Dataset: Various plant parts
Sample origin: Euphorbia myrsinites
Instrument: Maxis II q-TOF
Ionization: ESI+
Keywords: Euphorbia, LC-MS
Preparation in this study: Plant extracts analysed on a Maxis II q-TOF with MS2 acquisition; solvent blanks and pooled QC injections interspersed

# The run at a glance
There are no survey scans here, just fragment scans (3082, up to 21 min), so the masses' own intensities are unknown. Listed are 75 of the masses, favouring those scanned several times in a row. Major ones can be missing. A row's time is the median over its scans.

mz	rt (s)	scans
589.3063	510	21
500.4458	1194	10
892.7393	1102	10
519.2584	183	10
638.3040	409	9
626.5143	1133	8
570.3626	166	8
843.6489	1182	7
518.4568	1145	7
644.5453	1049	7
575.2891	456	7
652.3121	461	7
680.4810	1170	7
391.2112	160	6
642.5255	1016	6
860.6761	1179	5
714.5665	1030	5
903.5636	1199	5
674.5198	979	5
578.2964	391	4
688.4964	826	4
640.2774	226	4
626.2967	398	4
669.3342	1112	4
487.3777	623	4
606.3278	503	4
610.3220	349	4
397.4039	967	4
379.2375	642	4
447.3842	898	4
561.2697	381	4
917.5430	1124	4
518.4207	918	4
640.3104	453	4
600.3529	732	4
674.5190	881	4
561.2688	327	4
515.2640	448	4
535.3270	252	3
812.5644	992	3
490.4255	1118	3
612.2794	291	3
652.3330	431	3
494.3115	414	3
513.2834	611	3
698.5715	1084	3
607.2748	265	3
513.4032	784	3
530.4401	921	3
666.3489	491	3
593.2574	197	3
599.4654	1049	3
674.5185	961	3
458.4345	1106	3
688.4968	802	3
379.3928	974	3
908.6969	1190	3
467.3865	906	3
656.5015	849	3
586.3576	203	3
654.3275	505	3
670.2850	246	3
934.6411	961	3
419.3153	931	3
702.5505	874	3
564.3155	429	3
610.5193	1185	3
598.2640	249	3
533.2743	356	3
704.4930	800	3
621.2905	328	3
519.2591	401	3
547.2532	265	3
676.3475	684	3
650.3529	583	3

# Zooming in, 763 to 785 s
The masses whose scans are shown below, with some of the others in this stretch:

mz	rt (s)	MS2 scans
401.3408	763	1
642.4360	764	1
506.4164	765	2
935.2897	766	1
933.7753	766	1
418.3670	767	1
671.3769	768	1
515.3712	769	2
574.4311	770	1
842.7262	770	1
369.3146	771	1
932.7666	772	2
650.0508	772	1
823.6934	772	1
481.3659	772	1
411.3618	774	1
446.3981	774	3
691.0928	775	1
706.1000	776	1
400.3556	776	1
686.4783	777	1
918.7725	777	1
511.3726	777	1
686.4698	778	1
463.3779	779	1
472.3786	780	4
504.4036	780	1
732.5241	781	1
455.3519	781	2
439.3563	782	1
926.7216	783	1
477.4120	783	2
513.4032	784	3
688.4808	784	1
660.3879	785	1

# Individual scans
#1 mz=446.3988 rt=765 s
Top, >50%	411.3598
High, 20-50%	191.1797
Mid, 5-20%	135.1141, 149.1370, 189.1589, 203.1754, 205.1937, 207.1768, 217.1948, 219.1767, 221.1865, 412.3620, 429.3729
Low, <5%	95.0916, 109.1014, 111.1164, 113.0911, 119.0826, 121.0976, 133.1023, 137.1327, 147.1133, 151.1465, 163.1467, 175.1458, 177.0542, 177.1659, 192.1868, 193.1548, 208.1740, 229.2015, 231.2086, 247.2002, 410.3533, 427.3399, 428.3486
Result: Ion formula probably C29H52NO2+. This ion alone may not settle the call. Confidence 0.65.
Assigned peaks:
  191.1797 = C14H23+
  205.1937 = C15H25+
  217.1948 = C16H25+
  411.3598 = C29H47O+ (H2O + NH3 lost)
  429.3729 = C29H49O2+ (NH3 lost)

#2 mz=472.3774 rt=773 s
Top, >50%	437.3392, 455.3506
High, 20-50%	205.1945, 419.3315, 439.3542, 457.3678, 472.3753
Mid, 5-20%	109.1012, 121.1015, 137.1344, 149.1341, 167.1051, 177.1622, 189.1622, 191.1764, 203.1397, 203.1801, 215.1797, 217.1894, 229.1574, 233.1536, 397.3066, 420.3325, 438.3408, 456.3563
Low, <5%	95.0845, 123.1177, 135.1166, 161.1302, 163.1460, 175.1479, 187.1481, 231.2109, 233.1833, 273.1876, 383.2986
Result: Composition C30H50NO3+; not identified further. Confidence 1.00.
Assigned peaks:
  95.0845 = C7H11+
  109.1012 = C8H13+
  135.1166 = C10H15+
  167.1051 = C10H15O2+
  175.1479 = C13H19+
  177.1622 = C13H21+
  187.1481 = C14H19+
  189.1622 = C14H21+
  205.1945 = C15H25+
  215.1797 = C16H23+
  229.1574 = C16H21O+
  231.2109 = C17H27+
  233.1536 = C15H21O2+
  397.3066 = C27H41O2+ (C3H9NO lost)
  437.3392 = C30H45O2+ (H2O + NH3 lost)
  455.3506 = C30H47O3+ (NH3 lost)
  472.3753 = C30H50NO3+ precursor

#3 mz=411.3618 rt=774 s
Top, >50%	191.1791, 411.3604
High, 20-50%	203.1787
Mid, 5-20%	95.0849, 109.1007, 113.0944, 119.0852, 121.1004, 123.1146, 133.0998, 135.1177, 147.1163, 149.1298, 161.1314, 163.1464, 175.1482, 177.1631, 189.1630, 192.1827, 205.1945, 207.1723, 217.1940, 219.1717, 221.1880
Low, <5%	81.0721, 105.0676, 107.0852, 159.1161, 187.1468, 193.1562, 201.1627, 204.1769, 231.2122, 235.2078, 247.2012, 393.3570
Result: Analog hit: Oleanolic acid | CC1(C)CCC2(C(=O)O)CCC3(C)C(=CCC4C5(C)CCC(O)C(C)(C)C5CCC43C)C2C1 | [M+H-H2O]+ | delta -27.9949 | -CO. That gives C29H47O+. The formula is firmer than the structure.
Assigned peaks:
  95.0849 = C7H11+
  107.0852 = C8H11+
  109.1007 = C8H13+
  119.0852 = C9H11+
  147.1163 = C11H15+
  159.1161 = C12H15+
  163.1464 = C12H19+
  175.1482 = C13H19+
  177.1631 = C13H21+
  187.1468 = C14H19+
  189.1630 = C14H21+
  191.1791 = C14H23+
  201.1627 = C15H21+
  203.1787 = C15H23+
  205.1945 = C15H25+
  207.1723 = C14H23O+
  217.1940 = C16H25+ (C13H22O lost)
  221.1880 = C15H25O+ (C14H22 lost)
  411.3604 = C29H47O+ precursor

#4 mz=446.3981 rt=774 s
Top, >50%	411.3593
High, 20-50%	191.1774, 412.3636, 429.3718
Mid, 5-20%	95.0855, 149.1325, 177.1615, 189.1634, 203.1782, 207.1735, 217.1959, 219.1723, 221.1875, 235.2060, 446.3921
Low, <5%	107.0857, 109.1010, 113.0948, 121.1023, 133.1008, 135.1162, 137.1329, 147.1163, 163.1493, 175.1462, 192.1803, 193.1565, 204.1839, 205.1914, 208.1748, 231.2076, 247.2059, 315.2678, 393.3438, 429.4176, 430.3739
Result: Ion C29H52NO2+, likely [M+NH4]+ of C29H48O2; structure open. Confidence 0.92.
Assigned peaks:
  95.0855 = C7H11+
  109.1010 = C8H13+
  189.1634 = C14H21+
  203.1782 = C15H23+
  207.1735 = C14H23O+
  219.1723 = C15H23O+
  411.3593 = C29H47O+ (H2O + NH3 lost)
  429.3718 = C29H49O2+ (NH3 lost)
  446.3921 = C29H52NO2+ precursor

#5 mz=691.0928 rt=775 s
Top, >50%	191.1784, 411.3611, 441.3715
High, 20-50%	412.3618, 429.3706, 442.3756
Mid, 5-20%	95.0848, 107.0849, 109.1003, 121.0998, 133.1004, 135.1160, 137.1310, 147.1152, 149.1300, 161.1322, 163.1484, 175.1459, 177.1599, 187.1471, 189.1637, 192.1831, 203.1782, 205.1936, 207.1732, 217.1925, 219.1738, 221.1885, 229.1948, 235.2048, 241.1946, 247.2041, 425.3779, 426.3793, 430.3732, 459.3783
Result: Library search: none. No confident formula. Low-mass fragments fit 163.1484 C12H19+, 137.1310 C10H17+, 135.1160 C10H15+, 109.1003 C8H13+, 107.0849 C8H11+, 95.0848 C7H11+.

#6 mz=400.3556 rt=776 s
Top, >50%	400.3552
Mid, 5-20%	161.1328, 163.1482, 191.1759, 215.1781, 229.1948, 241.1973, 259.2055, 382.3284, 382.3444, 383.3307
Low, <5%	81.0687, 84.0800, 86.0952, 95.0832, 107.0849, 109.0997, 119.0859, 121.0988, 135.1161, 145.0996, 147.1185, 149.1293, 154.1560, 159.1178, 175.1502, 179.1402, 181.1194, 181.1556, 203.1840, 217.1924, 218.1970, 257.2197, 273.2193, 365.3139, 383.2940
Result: Ion formula probably C27H46NO+.

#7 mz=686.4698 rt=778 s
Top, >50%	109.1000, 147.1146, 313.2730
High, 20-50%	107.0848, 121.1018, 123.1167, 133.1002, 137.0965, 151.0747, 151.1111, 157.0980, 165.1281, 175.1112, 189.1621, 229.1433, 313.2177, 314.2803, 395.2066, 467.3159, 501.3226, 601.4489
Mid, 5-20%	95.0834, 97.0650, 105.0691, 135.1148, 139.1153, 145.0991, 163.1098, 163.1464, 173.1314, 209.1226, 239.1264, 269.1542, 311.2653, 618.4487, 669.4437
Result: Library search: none. No confident formula. Precursor loses NH3 to 669.4437. Low-mass fragments fit 173.1314 C13H17+, 123.1167 C9H15+, 109.1000 C8H13+, 107.0848 C8H11+, 105.0691 C8H9+, 97.0650 C6H9O+.

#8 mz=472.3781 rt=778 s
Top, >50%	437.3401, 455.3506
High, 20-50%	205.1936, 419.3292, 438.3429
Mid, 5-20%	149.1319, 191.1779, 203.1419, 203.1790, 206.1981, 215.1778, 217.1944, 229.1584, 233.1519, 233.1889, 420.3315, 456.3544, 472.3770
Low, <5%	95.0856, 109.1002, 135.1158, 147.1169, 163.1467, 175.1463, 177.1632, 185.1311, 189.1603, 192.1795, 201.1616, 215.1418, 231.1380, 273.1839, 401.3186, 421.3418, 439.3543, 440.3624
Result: Composition C30H50NO3+; not identified further. Confidence 0.98.
Assigned peaks:
  95.0856 = C7H11+
  109.1002 = C8H13+
  191.1779 = C14H23+
  203.1419 = C14H19O+
  203.1790 = C15H23+
  205.1936 = C15H25+
  215.1778 = C16H23+
  217.1944 = C16H25+
  229.1584 = C16H21O+
  233.1519 = C15H21O2+
  233.1889 = C16H25O+
  419.3292 = C30H43O+ (2 H2O + NH3 lost)
  437.3401 = C30H45O2+ (H2O + NH3 lost)
  455.3506 = C30H47O3+ (NH3 lost)
  472.3770 = C30H50NO3+ precursor

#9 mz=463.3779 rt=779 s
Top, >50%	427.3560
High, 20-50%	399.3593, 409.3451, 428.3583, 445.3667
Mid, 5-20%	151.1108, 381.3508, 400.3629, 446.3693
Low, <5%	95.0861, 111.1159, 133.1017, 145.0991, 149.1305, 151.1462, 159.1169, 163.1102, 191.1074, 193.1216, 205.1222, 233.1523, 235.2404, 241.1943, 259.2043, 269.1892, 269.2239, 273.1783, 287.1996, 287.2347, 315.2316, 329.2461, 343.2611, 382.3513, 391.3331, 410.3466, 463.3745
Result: Composition C29H51O4+; not identified further. Confidence 1.00.
Assigned peaks:
  151.1108 = C10H15O+
  381.3508 = C28H45+
  399.3593 = C28H47O+ (CH2O2 + H2O lost)
  409.3451 = C29H45O+ (3 H2O lost)
  427.3560 = C29H47O2+ (2 H2O lost)
  445.3667 = C29H49O3+ (H2O lost)
  463.3745 = C29H51O4+ precursor

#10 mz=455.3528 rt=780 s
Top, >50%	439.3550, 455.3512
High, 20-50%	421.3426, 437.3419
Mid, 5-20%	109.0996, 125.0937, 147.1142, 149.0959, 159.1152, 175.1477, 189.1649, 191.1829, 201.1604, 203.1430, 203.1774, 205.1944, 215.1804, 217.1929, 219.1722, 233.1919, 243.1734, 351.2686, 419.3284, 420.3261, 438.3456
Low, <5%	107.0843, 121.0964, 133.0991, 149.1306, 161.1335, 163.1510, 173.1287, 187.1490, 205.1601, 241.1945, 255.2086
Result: Composition C30H47O3+; not identified further.

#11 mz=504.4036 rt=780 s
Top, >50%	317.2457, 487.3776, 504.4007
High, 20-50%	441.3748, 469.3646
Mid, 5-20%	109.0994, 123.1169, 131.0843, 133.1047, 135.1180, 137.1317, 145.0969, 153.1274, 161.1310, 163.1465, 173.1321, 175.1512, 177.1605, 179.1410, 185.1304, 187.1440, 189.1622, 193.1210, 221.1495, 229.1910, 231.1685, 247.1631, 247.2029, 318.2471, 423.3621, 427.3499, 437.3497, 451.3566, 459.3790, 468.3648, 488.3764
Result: Composition C31H54NO4+; not identified further. Confidence 0.94.
Assigned peaks:
  123.1169 = C9H15+
  131.0843 = C10H11+
  137.1317 = C10H17+
  153.1274 = C10H17O+
  163.1465 = C12H19+
  173.1321 = C13H17+
  189.1622 = C14H21+
  193.1210 = C12H17O2+
  317.2457 = C21H33O2+ (C10H21NO2 lost)
  423.3621 = C30H47O+
  451.3566 = C31H47O2+ (2 H2O + NH3 lost)
  459.3790 = C30H51O3+ (CH3NO lost)
  469.3646 = C31H49O3+ (H2O + NH3 lost)
  487.3776 = C31H51O4+ (NH3 lost)
  504.4007 = C31H54NO4+ precursor

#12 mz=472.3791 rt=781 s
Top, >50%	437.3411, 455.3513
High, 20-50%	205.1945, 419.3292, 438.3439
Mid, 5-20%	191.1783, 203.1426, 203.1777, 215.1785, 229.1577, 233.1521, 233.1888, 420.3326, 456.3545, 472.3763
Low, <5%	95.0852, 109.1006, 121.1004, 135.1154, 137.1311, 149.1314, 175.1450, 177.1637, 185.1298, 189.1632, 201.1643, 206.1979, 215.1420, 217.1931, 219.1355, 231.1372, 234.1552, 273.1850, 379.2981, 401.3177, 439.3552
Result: Ion C30H50NO3+, likely [M+NH4]+ of C30H46O3; structure open. Confidence 0.93.
Assigned peaks:
  191.1783 = C14H23+
  203.1426 = C14H19O+
  203.1777 = C15H23+
  205.1945 = C15H25+
  215.1785 = C16H23+
  229.1577 = C16H21O+
  233.1521 = C15H21O2+
  233.1888 = C16H25O+
  419.3292 = C30H43O+ (2 H2O + NH3 lost)
  437.3411 = C30H45O2+ (H2O + NH3 lost)
  455.3513 = C30H47O3+ (NH3 lost)
  472.3763 = C30H50NO3+ precursor

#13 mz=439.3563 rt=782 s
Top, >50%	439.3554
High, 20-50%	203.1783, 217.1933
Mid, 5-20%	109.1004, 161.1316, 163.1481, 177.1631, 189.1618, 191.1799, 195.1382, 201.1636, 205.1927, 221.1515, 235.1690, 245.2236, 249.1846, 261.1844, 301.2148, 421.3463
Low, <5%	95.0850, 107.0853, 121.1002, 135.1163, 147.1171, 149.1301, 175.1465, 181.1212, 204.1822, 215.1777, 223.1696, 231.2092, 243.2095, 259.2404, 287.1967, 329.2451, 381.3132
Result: Composition C30H47O2+; not identified further. Confidence 1.00.
Assigned peaks:
  95.0850 = C7H11+
  107.0853 = C8H11+
  109.1004 = C8H13+
  135.1163 = C10H15+
  147.1171 = C11H15+
  163.1481 = C12H19+
  175.1465 = C13H19+
  177.1631 = C13H21+
  181.1212 = C11H17O2+
  189.1618 = C14H21+
  195.1382 = C12H19O2+
  201.1636 = C15H21+
  203.1783 = C15H23+
  215.1777 = C16H23+
  217.1933 = C16H25+
  221.1515 = C14H21O2+
  223.1696 = C14H23O2+
  231.2092 = C17H27+
  235.1690 = C15H23O2+
  243.2095 = C18H27+ (C12H20O2 lost)
  249.1846 = C16H25O2+ (C14H22 lost)
  259.2404 = C19H31+ (C11H16O2 lost)
  261.1844 = C17H25O2+ (C13H22 lost)
  301.2148 = C20H29O2+ (C10H18 lost)
  329.2451 = C22H33O2+ (C8H14 lost)
  381.3132 = C27H41O+ (C3H6O lost)
  421.3463 = C30H45O+ (H2O lost)
  439.3554 = C30H47O2+ precursor

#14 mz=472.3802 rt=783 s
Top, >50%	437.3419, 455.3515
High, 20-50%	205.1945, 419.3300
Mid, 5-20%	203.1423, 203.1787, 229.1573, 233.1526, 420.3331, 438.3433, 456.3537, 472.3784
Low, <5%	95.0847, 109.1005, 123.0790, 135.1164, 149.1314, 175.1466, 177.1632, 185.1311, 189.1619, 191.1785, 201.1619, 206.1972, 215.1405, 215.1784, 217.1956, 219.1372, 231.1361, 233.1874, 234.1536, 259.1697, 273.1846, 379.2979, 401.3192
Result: Ion C30H50NO3+, likely [M+NH4]+ of C30H46O3; structure open. Confidence 0.95.
Assigned peaks:
  191.1785 = C14H23+
  203.1423 = C14H19O+
  203.1787 = C15H23+
  205.1945 = C15H25+
  229.1573 = C16H21O+
  233.1526 = C15H21O2+
  419.3300 = C30H43O+ (2 H2O + NH3 lost)
  437.3419 = C30H45O2+ (H2O + NH3 lost)
  455.3515 = C30H47O3+ (NH3 lost)
  472.3784 = C30H50NO3+ precursor

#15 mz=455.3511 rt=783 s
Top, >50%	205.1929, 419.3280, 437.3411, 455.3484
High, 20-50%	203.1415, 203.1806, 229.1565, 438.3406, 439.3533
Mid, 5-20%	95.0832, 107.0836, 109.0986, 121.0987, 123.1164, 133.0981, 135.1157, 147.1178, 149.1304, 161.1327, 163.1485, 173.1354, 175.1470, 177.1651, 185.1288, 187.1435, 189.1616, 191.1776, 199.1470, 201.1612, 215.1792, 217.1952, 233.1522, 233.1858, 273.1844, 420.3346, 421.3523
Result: Composition C30H47O3+; not identified further. Confidence 1.00.
Assigned peaks:
  123.1164 = C9H15+
  135.1157 = C10H15+
  175.1470 = C13H19+
  191.1776 = C14H23+
  199.1470 = C15H19+
  203.1415 = C14H19O+
  205.1929 = C15H25+
  215.1792 = C16H23+
  217.1952 = C16H25+
  229.1565 = C16H21O+
  233.1522 = C15H21O2+
  273.1844 = C18H25O2+ (C12H22O lost)
  419.3280 = C30H43O+ (2 H2O lost)
  420.3346 = C30H44O+•
  437.3411 = C30H45O2+ (H2O lost)
  455.3484 = C30H47O3+ precursor

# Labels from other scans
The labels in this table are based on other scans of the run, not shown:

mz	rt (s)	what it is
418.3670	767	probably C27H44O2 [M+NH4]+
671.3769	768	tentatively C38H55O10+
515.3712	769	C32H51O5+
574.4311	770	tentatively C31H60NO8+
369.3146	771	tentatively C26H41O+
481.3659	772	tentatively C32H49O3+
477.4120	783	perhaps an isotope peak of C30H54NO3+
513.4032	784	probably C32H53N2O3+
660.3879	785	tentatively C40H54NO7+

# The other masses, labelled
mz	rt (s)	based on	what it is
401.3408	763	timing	probably [M+H]+ of the molecule that gives 418.3670 (C27H44O2)
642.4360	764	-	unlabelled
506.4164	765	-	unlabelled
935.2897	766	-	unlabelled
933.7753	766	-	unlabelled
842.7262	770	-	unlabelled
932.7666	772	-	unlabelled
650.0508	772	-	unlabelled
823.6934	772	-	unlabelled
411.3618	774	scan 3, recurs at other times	C29H47O+ (perhaps background, or a peak's tail)
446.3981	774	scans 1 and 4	probably C29H48O2 [M+NH4]+
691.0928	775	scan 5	unlabelled
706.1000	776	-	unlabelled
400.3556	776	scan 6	tentatively C27H46NO+
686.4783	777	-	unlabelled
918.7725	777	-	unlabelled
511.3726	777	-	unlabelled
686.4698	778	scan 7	unlabelled
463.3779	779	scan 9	C29H51O4+
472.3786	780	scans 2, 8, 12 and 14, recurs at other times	probably C30H46O3 [M+NH4]+ (perhaps background, or a peak's tail)
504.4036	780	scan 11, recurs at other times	C31H54NO4+ (perhaps background, or a peak's tail)
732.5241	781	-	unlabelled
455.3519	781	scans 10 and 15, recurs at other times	probably C30H47O3+ (perhaps background, or a peak's tail)
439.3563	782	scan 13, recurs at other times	C30H47O2+ (perhaps background, or a peak's tail)
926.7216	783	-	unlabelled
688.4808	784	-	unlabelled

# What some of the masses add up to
- At 767 s, 2 masses probably come from one molecule, C27H44O2: 418.3670 [M+NH4]+ and 401.3408 [M+H]+.